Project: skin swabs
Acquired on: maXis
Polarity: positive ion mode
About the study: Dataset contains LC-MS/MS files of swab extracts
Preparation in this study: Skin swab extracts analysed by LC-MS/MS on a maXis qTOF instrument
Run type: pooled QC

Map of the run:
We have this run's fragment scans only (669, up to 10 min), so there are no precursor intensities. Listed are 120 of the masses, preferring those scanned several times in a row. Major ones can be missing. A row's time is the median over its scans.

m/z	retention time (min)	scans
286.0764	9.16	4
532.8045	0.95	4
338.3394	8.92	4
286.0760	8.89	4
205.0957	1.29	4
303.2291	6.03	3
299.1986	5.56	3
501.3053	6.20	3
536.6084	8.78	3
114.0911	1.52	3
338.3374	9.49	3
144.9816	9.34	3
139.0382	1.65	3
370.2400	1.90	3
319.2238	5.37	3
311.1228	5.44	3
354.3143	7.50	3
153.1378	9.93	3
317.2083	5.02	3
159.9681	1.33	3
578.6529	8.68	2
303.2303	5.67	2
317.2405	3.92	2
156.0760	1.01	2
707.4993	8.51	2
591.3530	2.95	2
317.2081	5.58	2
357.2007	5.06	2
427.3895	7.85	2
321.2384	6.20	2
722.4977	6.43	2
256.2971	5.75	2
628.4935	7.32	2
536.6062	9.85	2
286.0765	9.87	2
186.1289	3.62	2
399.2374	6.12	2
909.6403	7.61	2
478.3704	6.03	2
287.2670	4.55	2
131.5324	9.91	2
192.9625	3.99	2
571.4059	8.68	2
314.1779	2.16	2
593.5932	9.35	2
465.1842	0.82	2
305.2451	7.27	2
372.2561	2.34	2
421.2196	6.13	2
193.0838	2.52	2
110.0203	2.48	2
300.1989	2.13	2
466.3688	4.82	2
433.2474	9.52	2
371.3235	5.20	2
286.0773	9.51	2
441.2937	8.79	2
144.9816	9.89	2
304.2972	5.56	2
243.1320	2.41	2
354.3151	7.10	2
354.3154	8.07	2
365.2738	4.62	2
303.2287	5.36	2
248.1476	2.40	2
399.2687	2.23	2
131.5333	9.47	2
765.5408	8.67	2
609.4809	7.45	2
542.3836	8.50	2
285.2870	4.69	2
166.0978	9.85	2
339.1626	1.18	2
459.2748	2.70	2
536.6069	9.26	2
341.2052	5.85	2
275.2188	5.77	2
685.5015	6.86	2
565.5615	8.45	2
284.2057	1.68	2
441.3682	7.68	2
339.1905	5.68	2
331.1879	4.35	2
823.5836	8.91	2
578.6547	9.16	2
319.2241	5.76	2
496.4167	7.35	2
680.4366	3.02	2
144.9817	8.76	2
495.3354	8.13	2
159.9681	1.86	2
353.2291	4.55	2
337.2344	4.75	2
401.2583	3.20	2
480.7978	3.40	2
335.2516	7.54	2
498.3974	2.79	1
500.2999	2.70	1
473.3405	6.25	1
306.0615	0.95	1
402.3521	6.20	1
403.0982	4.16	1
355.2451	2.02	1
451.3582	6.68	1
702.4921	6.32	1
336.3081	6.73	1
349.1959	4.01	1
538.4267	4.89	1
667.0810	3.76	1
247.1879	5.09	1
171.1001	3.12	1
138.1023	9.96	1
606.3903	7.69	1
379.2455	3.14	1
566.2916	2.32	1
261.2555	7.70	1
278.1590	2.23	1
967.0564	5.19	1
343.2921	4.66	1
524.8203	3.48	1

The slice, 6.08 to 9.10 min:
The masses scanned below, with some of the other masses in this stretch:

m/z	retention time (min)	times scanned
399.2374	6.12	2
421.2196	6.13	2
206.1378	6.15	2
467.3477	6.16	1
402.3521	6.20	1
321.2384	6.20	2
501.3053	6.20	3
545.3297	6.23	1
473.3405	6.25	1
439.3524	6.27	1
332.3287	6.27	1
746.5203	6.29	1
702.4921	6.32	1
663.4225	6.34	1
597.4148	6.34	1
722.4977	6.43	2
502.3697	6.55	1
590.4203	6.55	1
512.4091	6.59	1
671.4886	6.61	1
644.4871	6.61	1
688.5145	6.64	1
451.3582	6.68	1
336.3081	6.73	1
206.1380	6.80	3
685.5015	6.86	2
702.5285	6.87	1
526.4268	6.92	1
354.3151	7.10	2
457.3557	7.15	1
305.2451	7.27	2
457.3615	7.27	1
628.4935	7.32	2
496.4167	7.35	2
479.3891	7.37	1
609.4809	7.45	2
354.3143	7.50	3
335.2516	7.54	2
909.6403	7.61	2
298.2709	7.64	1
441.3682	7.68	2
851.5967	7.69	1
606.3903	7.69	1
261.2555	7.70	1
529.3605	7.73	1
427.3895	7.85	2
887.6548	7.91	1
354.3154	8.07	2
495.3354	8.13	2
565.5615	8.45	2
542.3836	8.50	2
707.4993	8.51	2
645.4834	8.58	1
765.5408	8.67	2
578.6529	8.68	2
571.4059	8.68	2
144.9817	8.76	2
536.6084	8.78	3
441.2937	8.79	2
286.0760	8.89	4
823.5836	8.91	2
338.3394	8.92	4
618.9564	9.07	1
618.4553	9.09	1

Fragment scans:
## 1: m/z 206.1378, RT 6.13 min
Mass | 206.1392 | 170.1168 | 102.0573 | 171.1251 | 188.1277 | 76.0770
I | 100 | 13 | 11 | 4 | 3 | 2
[M+H]+ of C9H19NO4; a weak lead is Dexpanthenol, CC(C)(CO)C(O)C(=O)NCCCO or something close to it.
Fragment ions: 206.1392 = C9H20NO4+ precursor | 188.1277 = C9H18NO3+ (H2O lost) | 170.1168 = C9H16NO2+ (2 H2O lost) | 76.0770 = C3H10NO+
Ranked candidates for C9H19NO4 [M+H]+: Dexpanthenol, CC(C)(CO)C(O)C(=O)NCCCO: 0.32 | 2,4-dihydroxy-N-(3-hydroxypropyl)-2,3-dimethylbutanamide, CC(CO)C(C)(O)C(=O)NCCCO: 0.05 | CC(O)CNC(=O)C(O)C(C)(C)CO (in silico): 0.04 | none of these: 0.59

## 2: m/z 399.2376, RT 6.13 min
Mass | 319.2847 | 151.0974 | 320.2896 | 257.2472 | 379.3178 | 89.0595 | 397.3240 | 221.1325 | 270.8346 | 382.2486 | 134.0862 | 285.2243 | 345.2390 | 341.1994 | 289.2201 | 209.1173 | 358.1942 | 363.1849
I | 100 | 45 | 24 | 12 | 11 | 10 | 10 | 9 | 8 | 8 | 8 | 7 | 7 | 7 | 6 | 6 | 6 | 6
[M+H]+ of C18H38O7S; a weak lead is 2-[2-(2-dodecoxyethoxy)ethoxy]ethyl hydrogen sulfate, CCCCCCCCCCCCOCCOCCOCCOS(=O)(=O)O or something close to it. A better scan would help confirm this.
Fragment ions: 341.1994 = C15H33O6S+ (C3H6O lost) | 319.2847 = C18H39O4+ (SO3 lost) | 289.2201 = C16H33O2S+ | 285.2243 = C17H33OS+ | 257.2472 = C16H33O2+ | 209.1173 = C12H17O3+ | 151.0974 = C6H15O4+ | 89.0595 = C4H9O2+

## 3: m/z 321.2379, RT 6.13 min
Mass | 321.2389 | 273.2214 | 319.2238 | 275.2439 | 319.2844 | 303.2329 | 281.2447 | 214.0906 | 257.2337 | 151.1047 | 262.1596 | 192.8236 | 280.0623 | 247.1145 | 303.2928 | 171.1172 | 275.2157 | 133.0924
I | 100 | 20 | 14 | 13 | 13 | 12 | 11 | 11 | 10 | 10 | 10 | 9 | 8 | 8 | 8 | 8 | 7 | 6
Best ion formula, uncertain: C20H33O3+. A better scan would help confirm this.

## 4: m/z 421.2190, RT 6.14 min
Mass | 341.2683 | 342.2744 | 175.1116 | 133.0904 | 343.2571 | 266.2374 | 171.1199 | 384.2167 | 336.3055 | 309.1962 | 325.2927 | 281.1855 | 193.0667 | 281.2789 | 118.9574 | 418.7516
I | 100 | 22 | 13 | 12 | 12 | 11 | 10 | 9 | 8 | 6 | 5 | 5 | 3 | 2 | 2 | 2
Appears at about the same time as scan 2, and the two masses fit one molecule, C18H38O7S, as [M+H]+ there and [M+Na]+ here. The ion is then C18H38NaO7S+.
Fragment ions: 341.2683 = C18H38NaO4+ (SO3 lost) | 175.1116 = C12H15O+ | 171.1199 = C10H19S+
Ranked candidates for C18H38O7S [M+Na]+: 2-[2-(2-dodecoxyethoxy)ethoxy]ethyl hydrogen sulfate, CCCCCCCCCCCCOCCOCCOCCOS(=O)(=O)O: 0.45 | none of these: 0.55

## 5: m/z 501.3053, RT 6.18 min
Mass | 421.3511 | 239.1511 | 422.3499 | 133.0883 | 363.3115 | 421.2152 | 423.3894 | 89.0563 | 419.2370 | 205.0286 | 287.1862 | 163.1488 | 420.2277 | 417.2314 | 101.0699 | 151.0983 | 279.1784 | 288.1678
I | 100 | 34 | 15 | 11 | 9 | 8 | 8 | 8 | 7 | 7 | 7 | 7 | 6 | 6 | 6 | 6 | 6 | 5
[M+H]+ of C23H48O9S; a weak lead is CCCCCCCCCCCCCOCCOCCOCCOCCOCCOS(=O)(=O)O or something close to it. Likely class: Organic sulfuric acids and derivatives. A better scan would help confirm this.
Fragment ions: 421.3511 = C23H49O6+ (SO3 lost) | 417.2314 = C21H37O6S+ | 363.3115 = C20H43O5+ | 279.1784 = C13H27O6+ | 239.1511 = C10H23O6+ | 163.1488 = C12H19+

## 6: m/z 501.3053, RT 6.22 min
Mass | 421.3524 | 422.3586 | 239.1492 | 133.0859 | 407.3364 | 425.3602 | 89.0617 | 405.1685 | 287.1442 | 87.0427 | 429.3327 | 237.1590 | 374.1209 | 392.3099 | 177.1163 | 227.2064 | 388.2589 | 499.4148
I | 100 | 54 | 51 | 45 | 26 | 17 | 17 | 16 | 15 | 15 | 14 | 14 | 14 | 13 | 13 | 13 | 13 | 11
[M+H]+ of C23H48O9S; a weak lead is CCCCCCCCCCCCCOCCOCCOCCOCCOCCOS(=O)(=O)O or something close to it. This ion alone may not settle the call.
Fragment ions: 421.3524 = C23H49O6+ (SO3 lost) | 407.3364 = C22H47O6+ (CH2O3S lost) | 239.1492 = C10H23O6+ | 133.0859 = C6H13O3+ | 87.0427 = C4H7O2+

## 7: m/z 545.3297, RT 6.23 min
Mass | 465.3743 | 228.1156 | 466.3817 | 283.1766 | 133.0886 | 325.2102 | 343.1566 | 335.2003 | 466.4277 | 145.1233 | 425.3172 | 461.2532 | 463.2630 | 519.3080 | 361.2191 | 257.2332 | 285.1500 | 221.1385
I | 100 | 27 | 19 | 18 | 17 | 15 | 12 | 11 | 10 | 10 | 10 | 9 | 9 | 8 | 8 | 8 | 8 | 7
Ion C25H53O10S+, likely [M+H]+ of C25H52O10S; structure open. A better scan would help confirm this.
Fragment ions: 465.3743 = C25H53O7+ (SO3 lost) | 461.2532 = C23H41O7S+ | 343.1566 = C13H27O10+ | 283.1766 = C12H27O7+ | 221.1385 = C10H21O5+ | 145.1233 = C8H17O2+
Ranked candidates for C25H52O10S [M+H]+: CCCCCCCCCCCCCOCCOCCOCCOCCOCCOCCOS(=O)(=O)O: 0.39 | none of these: 0.61

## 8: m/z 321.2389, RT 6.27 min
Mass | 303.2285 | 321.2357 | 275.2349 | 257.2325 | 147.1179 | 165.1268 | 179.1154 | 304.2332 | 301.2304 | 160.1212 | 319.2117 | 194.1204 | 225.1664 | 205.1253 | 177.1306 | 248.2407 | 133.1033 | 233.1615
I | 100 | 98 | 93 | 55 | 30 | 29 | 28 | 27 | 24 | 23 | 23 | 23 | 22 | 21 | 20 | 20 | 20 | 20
Losses from the precursor: H2O to 303.2285, CH2O2 to 275.2349. Tentative formulas, best first: C15H33N2O5+ 0.78. If right, neutral C15H32N2O5, [M+H]+. Assuming C15H33N2O5+: fragments: 303.2285 C15H31N2O4+, 275.2349 C14H31N2O3+, 165.1268 C11H17O+, 147.1179 C11H15+.

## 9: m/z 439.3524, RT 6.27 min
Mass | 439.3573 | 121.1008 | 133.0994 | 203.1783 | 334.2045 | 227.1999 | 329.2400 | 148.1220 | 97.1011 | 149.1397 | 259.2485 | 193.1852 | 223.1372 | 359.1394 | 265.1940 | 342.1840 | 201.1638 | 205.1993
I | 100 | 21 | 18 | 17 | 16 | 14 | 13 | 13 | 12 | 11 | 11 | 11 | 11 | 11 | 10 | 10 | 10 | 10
Best ion formula, uncertain: C30H47O2+. A better scan would help confirm this.

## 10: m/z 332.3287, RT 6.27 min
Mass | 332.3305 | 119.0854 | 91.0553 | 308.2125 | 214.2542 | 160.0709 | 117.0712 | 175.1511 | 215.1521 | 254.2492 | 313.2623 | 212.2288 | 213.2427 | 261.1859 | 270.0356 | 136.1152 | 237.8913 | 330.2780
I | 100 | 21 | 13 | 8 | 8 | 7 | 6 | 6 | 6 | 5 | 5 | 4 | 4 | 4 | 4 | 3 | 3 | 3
Best ion formula, uncertain: C23H42N+. A better scan would help confirm this.

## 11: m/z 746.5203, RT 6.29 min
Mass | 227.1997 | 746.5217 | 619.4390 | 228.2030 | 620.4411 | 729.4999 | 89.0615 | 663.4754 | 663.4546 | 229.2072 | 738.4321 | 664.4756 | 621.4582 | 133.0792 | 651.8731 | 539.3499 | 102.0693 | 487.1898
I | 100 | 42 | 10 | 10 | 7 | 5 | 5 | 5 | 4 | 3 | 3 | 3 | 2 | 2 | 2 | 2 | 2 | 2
[M+NH4]+ of C36H72O14; a weak lead is CCCCCCCCCCCC(=O)OCCOCCOCCOCCOCCOCCOCCOCCOCCOCCOCCOCCO or something close to it. Likely class: Fatty Acyls.
Fragment ions: 746.5217 = C36H76NO14+ precursor | 729.4999 = C36H73O14+ (NH3 lost) | 619.4390 = C33H63O10+ | 227.1997 = C14H27O2+

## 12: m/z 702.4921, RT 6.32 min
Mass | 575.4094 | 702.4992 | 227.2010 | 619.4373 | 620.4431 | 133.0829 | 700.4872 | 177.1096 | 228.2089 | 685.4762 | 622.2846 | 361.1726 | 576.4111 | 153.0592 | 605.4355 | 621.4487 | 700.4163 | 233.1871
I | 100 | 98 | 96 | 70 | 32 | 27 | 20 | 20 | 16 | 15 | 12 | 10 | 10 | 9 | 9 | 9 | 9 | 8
Best ion formula, uncertain: C34H72NO13+. A better scan would help confirm this.
Fragment ions: 702.4992 = C34H72NO13+ precursor | 685.4762 = C34H69O13+ (NH3 lost) | 619.4373 = C33H63O10+ | 575.4094 = C31H59O9+ | 233.1871 = C16H25O+ | 227.2010 = C14H27O2+

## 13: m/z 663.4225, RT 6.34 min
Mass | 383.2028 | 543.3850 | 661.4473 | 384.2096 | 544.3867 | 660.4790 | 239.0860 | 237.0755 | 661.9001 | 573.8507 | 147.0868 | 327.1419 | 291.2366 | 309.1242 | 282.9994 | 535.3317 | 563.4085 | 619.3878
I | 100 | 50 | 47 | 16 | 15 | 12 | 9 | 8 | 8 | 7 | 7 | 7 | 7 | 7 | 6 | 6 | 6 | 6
Best ion formula, uncertain: C32H64NaO12+. This ion alone may not settle the call.

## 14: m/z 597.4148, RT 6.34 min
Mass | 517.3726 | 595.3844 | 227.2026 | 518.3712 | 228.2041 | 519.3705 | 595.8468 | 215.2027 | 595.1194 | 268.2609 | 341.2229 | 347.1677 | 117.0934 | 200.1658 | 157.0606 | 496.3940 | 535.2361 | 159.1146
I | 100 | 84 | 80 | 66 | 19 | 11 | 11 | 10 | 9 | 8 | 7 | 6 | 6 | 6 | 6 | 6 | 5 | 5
Ion C30H61O11+, likely [M+H]+ of C30H60O11; structure open. A better scan would help confirm this.
Fragment ions: 517.3726 = C28H53O8+ | 227.2026 = C14H27O2+ | 215.2027 = C13H27O2+
Ranked candidates for C30H60O11 [M+H]+: CCCCCCCCCCCC(=O)OCCOCCOCCOCCOCCOCCOCCOCCOCCO: 0.40 | none of these: 0.60

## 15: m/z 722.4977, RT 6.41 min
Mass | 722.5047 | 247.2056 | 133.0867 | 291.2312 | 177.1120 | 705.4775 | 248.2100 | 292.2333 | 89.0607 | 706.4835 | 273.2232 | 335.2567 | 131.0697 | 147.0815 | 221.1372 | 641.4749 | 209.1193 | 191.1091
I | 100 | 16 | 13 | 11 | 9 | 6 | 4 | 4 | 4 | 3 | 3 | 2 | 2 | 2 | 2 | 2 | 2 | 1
[M+NH4]+ of C37H68O12; a weak lead is CCCCCCCCCc1ccc(OCCOCCOCCOCCOCCOCCOCCOCCOCCOCCOCCO)cc1 or something close to it. A better scan would help confirm this.
Fragment ions: 722.5047 = C37H72NO12+ precursor | 705.4775 = C37H69O12+ (NH3 lost) | 641.4749 = C33H69O11+ (C4H3NO lost) | 335.2567 = C21H35O3+ | 291.2312 = C19H31O2+ | 273.2232 = C19H29O+ | 247.2056 = C17H27O+ | 221.1372 = C10H21O5+ | 177.1120 = C8H17O4+ | 147.0815 = C10H11O+ | 133.0867 = C6H13O3+ | 131.0697 = C6H11O3+ | 89.0607 = C4H9O2+
Ranked candidates for C37H68O12 [M+NH4]+: CCCCCCCCCc1ccc(OCCOCCOCCOCCOCCOCCOCCOCCOCCOCCOCCO)cc1: 0.22 | CCCCCCC(C)(C)c1ccc(OCCOCCOCCOCCOCCOCCOCCOCCOCCOCCOCCO)cc1: 0.12 | CCC(C)CCC(CC)c1ccc(OCCOCCOCCOCCOCCOCCOCCOCCOCCOCCOCCO)cc1: 0.03 | none of these: 0.63

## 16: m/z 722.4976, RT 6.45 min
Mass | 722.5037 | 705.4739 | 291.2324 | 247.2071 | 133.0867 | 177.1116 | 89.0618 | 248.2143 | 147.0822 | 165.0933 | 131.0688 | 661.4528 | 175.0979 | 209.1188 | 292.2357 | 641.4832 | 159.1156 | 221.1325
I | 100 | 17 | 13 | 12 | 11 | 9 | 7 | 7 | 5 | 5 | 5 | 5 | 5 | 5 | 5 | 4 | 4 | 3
[M+NH4]+ of C37H68O12; a weak lead is CCCCCCCCCc1ccc(OCCOCCOCCOCCOCCOCCOCCOCCOCCOCCOCCO)cc1 or something close to it.
Fragment ions: 722.5037 = C37H72NO12+ precursor | 705.4739 = C37H69O12+ (NH3 lost) | 661.4528 = C35H65O11+ (C2H7NO lost) | 641.4832 = C33H69O11+ (C4H3NO lost) | 291.2324 = C19H31O2+ | 247.2071 = C17H27O+ | 221.1325 = C17H17+ | 209.1188 = C12H17O3+ | 177.1116 = C8H17O4+ | 175.0979 = C8H15O4+ | 159.1156 = C12H15+ | 133.0867 = C6H13O3+ | 131.0688 = C6H11O3+
Ranked candidates for C37H68O12 [M+NH4]+: CCCCCCCCCc1ccc(OCCOCCOCCOCCOCCOCCOCCOCCOCCOCCOCCO)cc1: 0.26 | CCCCCCC(C)(C)c1ccc(OCCOCCOCCOCCOCCOCCOCCOCCOCCOCCOCCO)cc1: 0.14 | CCC(C)CCC(CC)c1ccc(OCCOCCOCCOCCOCCOCCOCCOCCOCCOCCOCCO)cc1: 0.03 | none of these: 0.57

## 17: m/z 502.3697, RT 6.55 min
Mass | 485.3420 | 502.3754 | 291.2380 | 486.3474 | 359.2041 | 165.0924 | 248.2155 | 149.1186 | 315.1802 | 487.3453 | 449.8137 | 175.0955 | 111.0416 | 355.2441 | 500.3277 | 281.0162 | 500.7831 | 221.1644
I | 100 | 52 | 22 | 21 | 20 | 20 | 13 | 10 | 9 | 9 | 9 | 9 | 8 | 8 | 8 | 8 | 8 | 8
Best ion formula, uncertain: C27H52NO7+. A better scan would help confirm this.
Fragment ions: 502.3754 = C27H52NO7+ precursor | 485.3420 = C27H49O7+ (NH3 lost) | 359.2041 = C18H31O7+ | 355.2441 = C20H35O5+ | 315.1802 = C16H27O6+ | 175.0955 = C8H15O4+ | 165.0924 = C10H13O2+ | 149.1186 = C7H17O3+

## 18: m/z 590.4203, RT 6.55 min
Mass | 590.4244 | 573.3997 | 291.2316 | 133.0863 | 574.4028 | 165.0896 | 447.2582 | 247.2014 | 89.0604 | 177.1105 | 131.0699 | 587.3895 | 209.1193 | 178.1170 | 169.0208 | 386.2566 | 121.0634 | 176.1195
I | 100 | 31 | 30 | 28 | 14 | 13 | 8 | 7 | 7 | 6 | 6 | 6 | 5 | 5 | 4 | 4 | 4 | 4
[M+NH4]+ of C31H56O9, probably CCCCCCCCCc1ccc(OCCOCCOCCOCCOCCOCCOCCOCCO)cc1.
Fragment ions: 590.4244 = C31H60NO9+ precursor | 573.3997 = C31H57O9+ (NH3 lost) | 447.2582 = C22H39O9+ | 386.2566 = C20H36NO6+ | 291.2316 = C19H31O2+ | 165.0896 = C10H13O2+ | 131.0699 = C6H11O3+ | 121.0634 = C8H9O+
Ranked candidates for C31H56O9 [M+NH4]+: CCCCCCCCCc1ccc(OCCOCCOCCOCCOCCOCCOCCOCCO)cc1: 0.71 | none of these: 0.29

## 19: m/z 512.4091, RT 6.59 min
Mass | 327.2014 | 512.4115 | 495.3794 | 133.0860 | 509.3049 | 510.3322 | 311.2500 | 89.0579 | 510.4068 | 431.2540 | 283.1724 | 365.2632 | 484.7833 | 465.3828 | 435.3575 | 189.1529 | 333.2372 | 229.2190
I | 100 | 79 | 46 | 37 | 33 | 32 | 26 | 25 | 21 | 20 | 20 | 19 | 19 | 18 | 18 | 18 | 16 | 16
Best ion formula, uncertain: C33H54NO3+. Much of the strong signal is not assigned to this ion.

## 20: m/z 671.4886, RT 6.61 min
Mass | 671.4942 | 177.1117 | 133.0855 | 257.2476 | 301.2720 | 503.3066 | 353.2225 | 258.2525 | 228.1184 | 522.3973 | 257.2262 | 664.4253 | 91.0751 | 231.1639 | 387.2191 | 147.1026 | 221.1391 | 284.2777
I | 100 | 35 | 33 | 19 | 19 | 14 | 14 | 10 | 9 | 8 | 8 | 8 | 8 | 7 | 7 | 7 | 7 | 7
Best ion formula, uncertain: C34H71O12+.
Fragment ions: 671.4942 = C34H71O12+ precursor | 503.3066 = C22H47O12+ | 387.2191 = C16H35O10+ | 301.2720 = C18H37O3+ | 257.2476 = C16H33O2+ | 257.2262 = C19H29+ | 221.1391 = C10H21O5+ | 177.1117 = C8H17O4+ | 147.1026 = C7H15O3+ | 133.0855 = C6H13O3+ | 91.0751 = C4H11O2+
Ranked candidates for C34H70O12 [M+H]+: CCCCCCCCCCCCOCCOCCOCCOCCOCCOCCOCCOCCOCCOCCOCCO: 0.39 | none of these: 0.61

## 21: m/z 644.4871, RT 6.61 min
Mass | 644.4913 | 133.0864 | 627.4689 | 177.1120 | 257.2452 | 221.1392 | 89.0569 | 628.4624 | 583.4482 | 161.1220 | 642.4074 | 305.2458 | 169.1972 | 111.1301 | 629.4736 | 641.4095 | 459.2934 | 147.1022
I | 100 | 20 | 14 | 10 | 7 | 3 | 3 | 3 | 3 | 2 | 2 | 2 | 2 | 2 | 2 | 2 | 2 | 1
Ion C32H70NO11+, likely [M+NH4]+ of C32H66O11; structure open. A better scan would help confirm this.
Fragment ions: 644.4913 = C32H70NO11+ precursor | 628.4624 = C31H66NO11+ (CH4 lost) | 627.4689 = C32H67O11+ (NH3 lost) | 305.2458 = C20H33O2+ | 257.2452 = C16H33O2+ | 221.1392 = C10H21O5+ | 177.1120 = C8H17O4+ | 147.1022 = C7H15O3+ | 133.0864 = C6H13O3+
Ranked candidates for C32H66O11 [M+NH4]+: CCCCCCCCCCCCOCCOCCOCCOCCOCCOCCOCCOCCOCCOCCO: 0.28 | CCCCCCCCCCCCC(O)COCCOCCOCCOCCOCCOCCOCCOCCOCCO: 0.03 | none of these: 0.69

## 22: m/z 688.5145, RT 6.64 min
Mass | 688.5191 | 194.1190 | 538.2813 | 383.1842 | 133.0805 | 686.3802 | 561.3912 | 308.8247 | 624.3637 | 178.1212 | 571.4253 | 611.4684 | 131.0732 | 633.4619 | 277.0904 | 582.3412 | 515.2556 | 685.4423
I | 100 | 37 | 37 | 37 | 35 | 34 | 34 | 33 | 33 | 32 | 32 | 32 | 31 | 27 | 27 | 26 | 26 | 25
Best ion formula, uncertain: C34H74NO12+. A better scan would help confirm this.

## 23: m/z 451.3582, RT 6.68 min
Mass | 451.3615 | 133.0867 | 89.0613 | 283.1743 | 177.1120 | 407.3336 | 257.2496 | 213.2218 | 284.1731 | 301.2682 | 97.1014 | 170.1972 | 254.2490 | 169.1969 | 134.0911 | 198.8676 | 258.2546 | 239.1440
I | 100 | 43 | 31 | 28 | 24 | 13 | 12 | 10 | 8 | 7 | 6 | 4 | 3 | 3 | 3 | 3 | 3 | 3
Ion C24H51O7+, likely [M+H]+ of C24H50O7; structure open. A better scan would help confirm this.
Fragment ions: 451.3615 = C24H51O7+ precursor | 407.3336 = C22H47O6+ (C2H4O lost) | 283.1743 = C12H27O7+ | 257.2496 = C16H33O2+ | 213.2218 = C14H29O+ | 169.1969 = C12H25+ | 97.1014 = C7H13+
Ranked candidates for C24H50O7 [M+H]+: Hexaethylene glycol monododecyl ether, CCCCCCCCCCCCOCCOCCOCCOCCOCCOCCO: 0.27 | CCCCCCCOCCOCCOCCOCCOCCOCCOCCCCC: 0.07 | CCCCCCCCOCCOCCOCCOCCOCCOCCCCCCO: 0.04 | CCCCCCCCOCCOCCOCCOCCOCCOCCOCCCC: 0.03 | CCCCCCOCCOCCOCCOCCOCCOCCOCCCCCC: 0.03 | none of these: 0.56

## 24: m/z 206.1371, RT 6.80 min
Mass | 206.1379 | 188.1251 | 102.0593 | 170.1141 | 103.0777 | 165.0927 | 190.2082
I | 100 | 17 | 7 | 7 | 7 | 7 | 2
Ion formula C9H20NO4+; adduct and structure open. A better scan would help confirm this.

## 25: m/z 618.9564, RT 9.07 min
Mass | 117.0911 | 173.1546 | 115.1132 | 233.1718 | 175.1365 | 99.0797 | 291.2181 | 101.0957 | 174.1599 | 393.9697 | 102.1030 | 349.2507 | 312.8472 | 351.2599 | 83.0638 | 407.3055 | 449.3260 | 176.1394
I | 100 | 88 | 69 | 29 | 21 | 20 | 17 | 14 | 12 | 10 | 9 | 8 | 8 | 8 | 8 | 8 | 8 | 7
Fragments with one fitting formula: 115.1132 C7H15O+, 102.1030 C4H12N3+.

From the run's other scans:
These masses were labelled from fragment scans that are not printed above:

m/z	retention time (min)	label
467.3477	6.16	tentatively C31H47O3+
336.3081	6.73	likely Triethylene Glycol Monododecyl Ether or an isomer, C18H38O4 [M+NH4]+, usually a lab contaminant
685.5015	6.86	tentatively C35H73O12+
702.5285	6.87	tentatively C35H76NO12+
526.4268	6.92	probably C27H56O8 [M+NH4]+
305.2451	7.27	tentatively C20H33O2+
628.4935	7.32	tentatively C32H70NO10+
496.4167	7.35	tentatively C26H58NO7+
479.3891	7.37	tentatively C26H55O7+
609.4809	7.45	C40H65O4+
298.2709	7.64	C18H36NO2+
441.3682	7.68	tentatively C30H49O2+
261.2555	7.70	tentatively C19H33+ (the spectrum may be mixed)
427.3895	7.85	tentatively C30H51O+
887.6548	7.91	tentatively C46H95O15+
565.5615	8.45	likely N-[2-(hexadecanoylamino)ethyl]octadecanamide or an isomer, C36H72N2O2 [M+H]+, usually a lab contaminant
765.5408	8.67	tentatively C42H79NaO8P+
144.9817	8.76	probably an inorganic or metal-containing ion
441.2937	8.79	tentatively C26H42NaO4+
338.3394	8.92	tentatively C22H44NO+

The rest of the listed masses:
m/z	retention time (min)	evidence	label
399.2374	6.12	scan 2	tentatively 2-[2-(2-dodecoxyethoxy)ethoxy]ethyl hydrogen sulfate or an isomer, C18H38O7S [M+H]+, usually a lab contaminant
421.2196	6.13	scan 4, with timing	probably [M+Na]+ of the molecule that gives 399.2374 (C18H38O7S), usually a lab contaminant
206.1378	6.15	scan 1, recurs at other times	tentatively Dexpanthenol or an isomer, C9H19NO4 [M+H]+ (perhaps background, or a peak's tail)
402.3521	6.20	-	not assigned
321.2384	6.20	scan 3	tentatively C20H33O3+
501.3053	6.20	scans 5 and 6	tentatively CCCCCCCCCCCCCOCCOCCOCCOCCOCCOS(=O)(=O)O or an isomer, C23H48O9S [M+H]+, usually a lab contaminant
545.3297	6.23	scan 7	probably C25H52O10S [M+H]+
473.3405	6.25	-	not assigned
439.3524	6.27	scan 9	tentatively C30H47O2+
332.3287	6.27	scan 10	tentatively C23H42N+
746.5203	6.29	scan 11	tentatively CCCCCCCCCCCC(=O)OCCOCCOCCOCCOCCOCCOCCOCCOCCOCCOCCOCCO or an isomer, C36H72O14 [M+NH4]+, usually a lab contaminant
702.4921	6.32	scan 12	tentatively C34H72NO13+
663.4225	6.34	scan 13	tentatively C32H64NaO12+
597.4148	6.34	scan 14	probably C30H60O11 [M+H]+
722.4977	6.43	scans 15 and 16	tentatively CCCCCCCCCc1ccc(OCCOCCOCCOCCOCCOCCOCCOCCOCCOCCOCCO)cc1 or an isomer, C37H68O12 [M+NH4]+, usually a lab contaminant
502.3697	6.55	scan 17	tentatively C27H52NO7+
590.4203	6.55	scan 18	likely CCCCCCCCCc1ccc(OCCOCCOCCOCCOCCOCCOCCOCCO)cc1, C31H56O9 [M+NH4]+, usually a lab contaminant
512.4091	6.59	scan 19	tentatively C33H54NO3+ (the spectrum may be mixed)
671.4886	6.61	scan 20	tentatively C34H71O12+
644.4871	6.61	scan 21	probably C32H66O11 [M+NH4]+
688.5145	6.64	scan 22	tentatively C34H74NO12+
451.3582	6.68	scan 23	probably C24H50O7 [M+H]+
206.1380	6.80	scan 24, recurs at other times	probably C9H20NO4+ (perhaps background, or a peak's tail)
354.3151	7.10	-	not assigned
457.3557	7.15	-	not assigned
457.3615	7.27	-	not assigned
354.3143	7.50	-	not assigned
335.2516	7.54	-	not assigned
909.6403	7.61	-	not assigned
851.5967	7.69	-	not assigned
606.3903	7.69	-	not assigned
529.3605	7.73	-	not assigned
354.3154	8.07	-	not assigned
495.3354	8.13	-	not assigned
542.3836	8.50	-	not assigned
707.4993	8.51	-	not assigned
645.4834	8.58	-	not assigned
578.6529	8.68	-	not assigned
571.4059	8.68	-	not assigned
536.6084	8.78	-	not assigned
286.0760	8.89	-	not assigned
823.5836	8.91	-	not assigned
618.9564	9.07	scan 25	not assigned
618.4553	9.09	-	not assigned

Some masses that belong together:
- At 6.12 min, 2 masses probably come from one molecule, tentatively 2-[2-(2-dodecoxyethoxy)ethoxy]ethyl hydrogen sulfate or an isomer (C18H38O7S), usually a lab contaminant: 399.2374 [M+H]+ and 421.2196 [M+Na]+.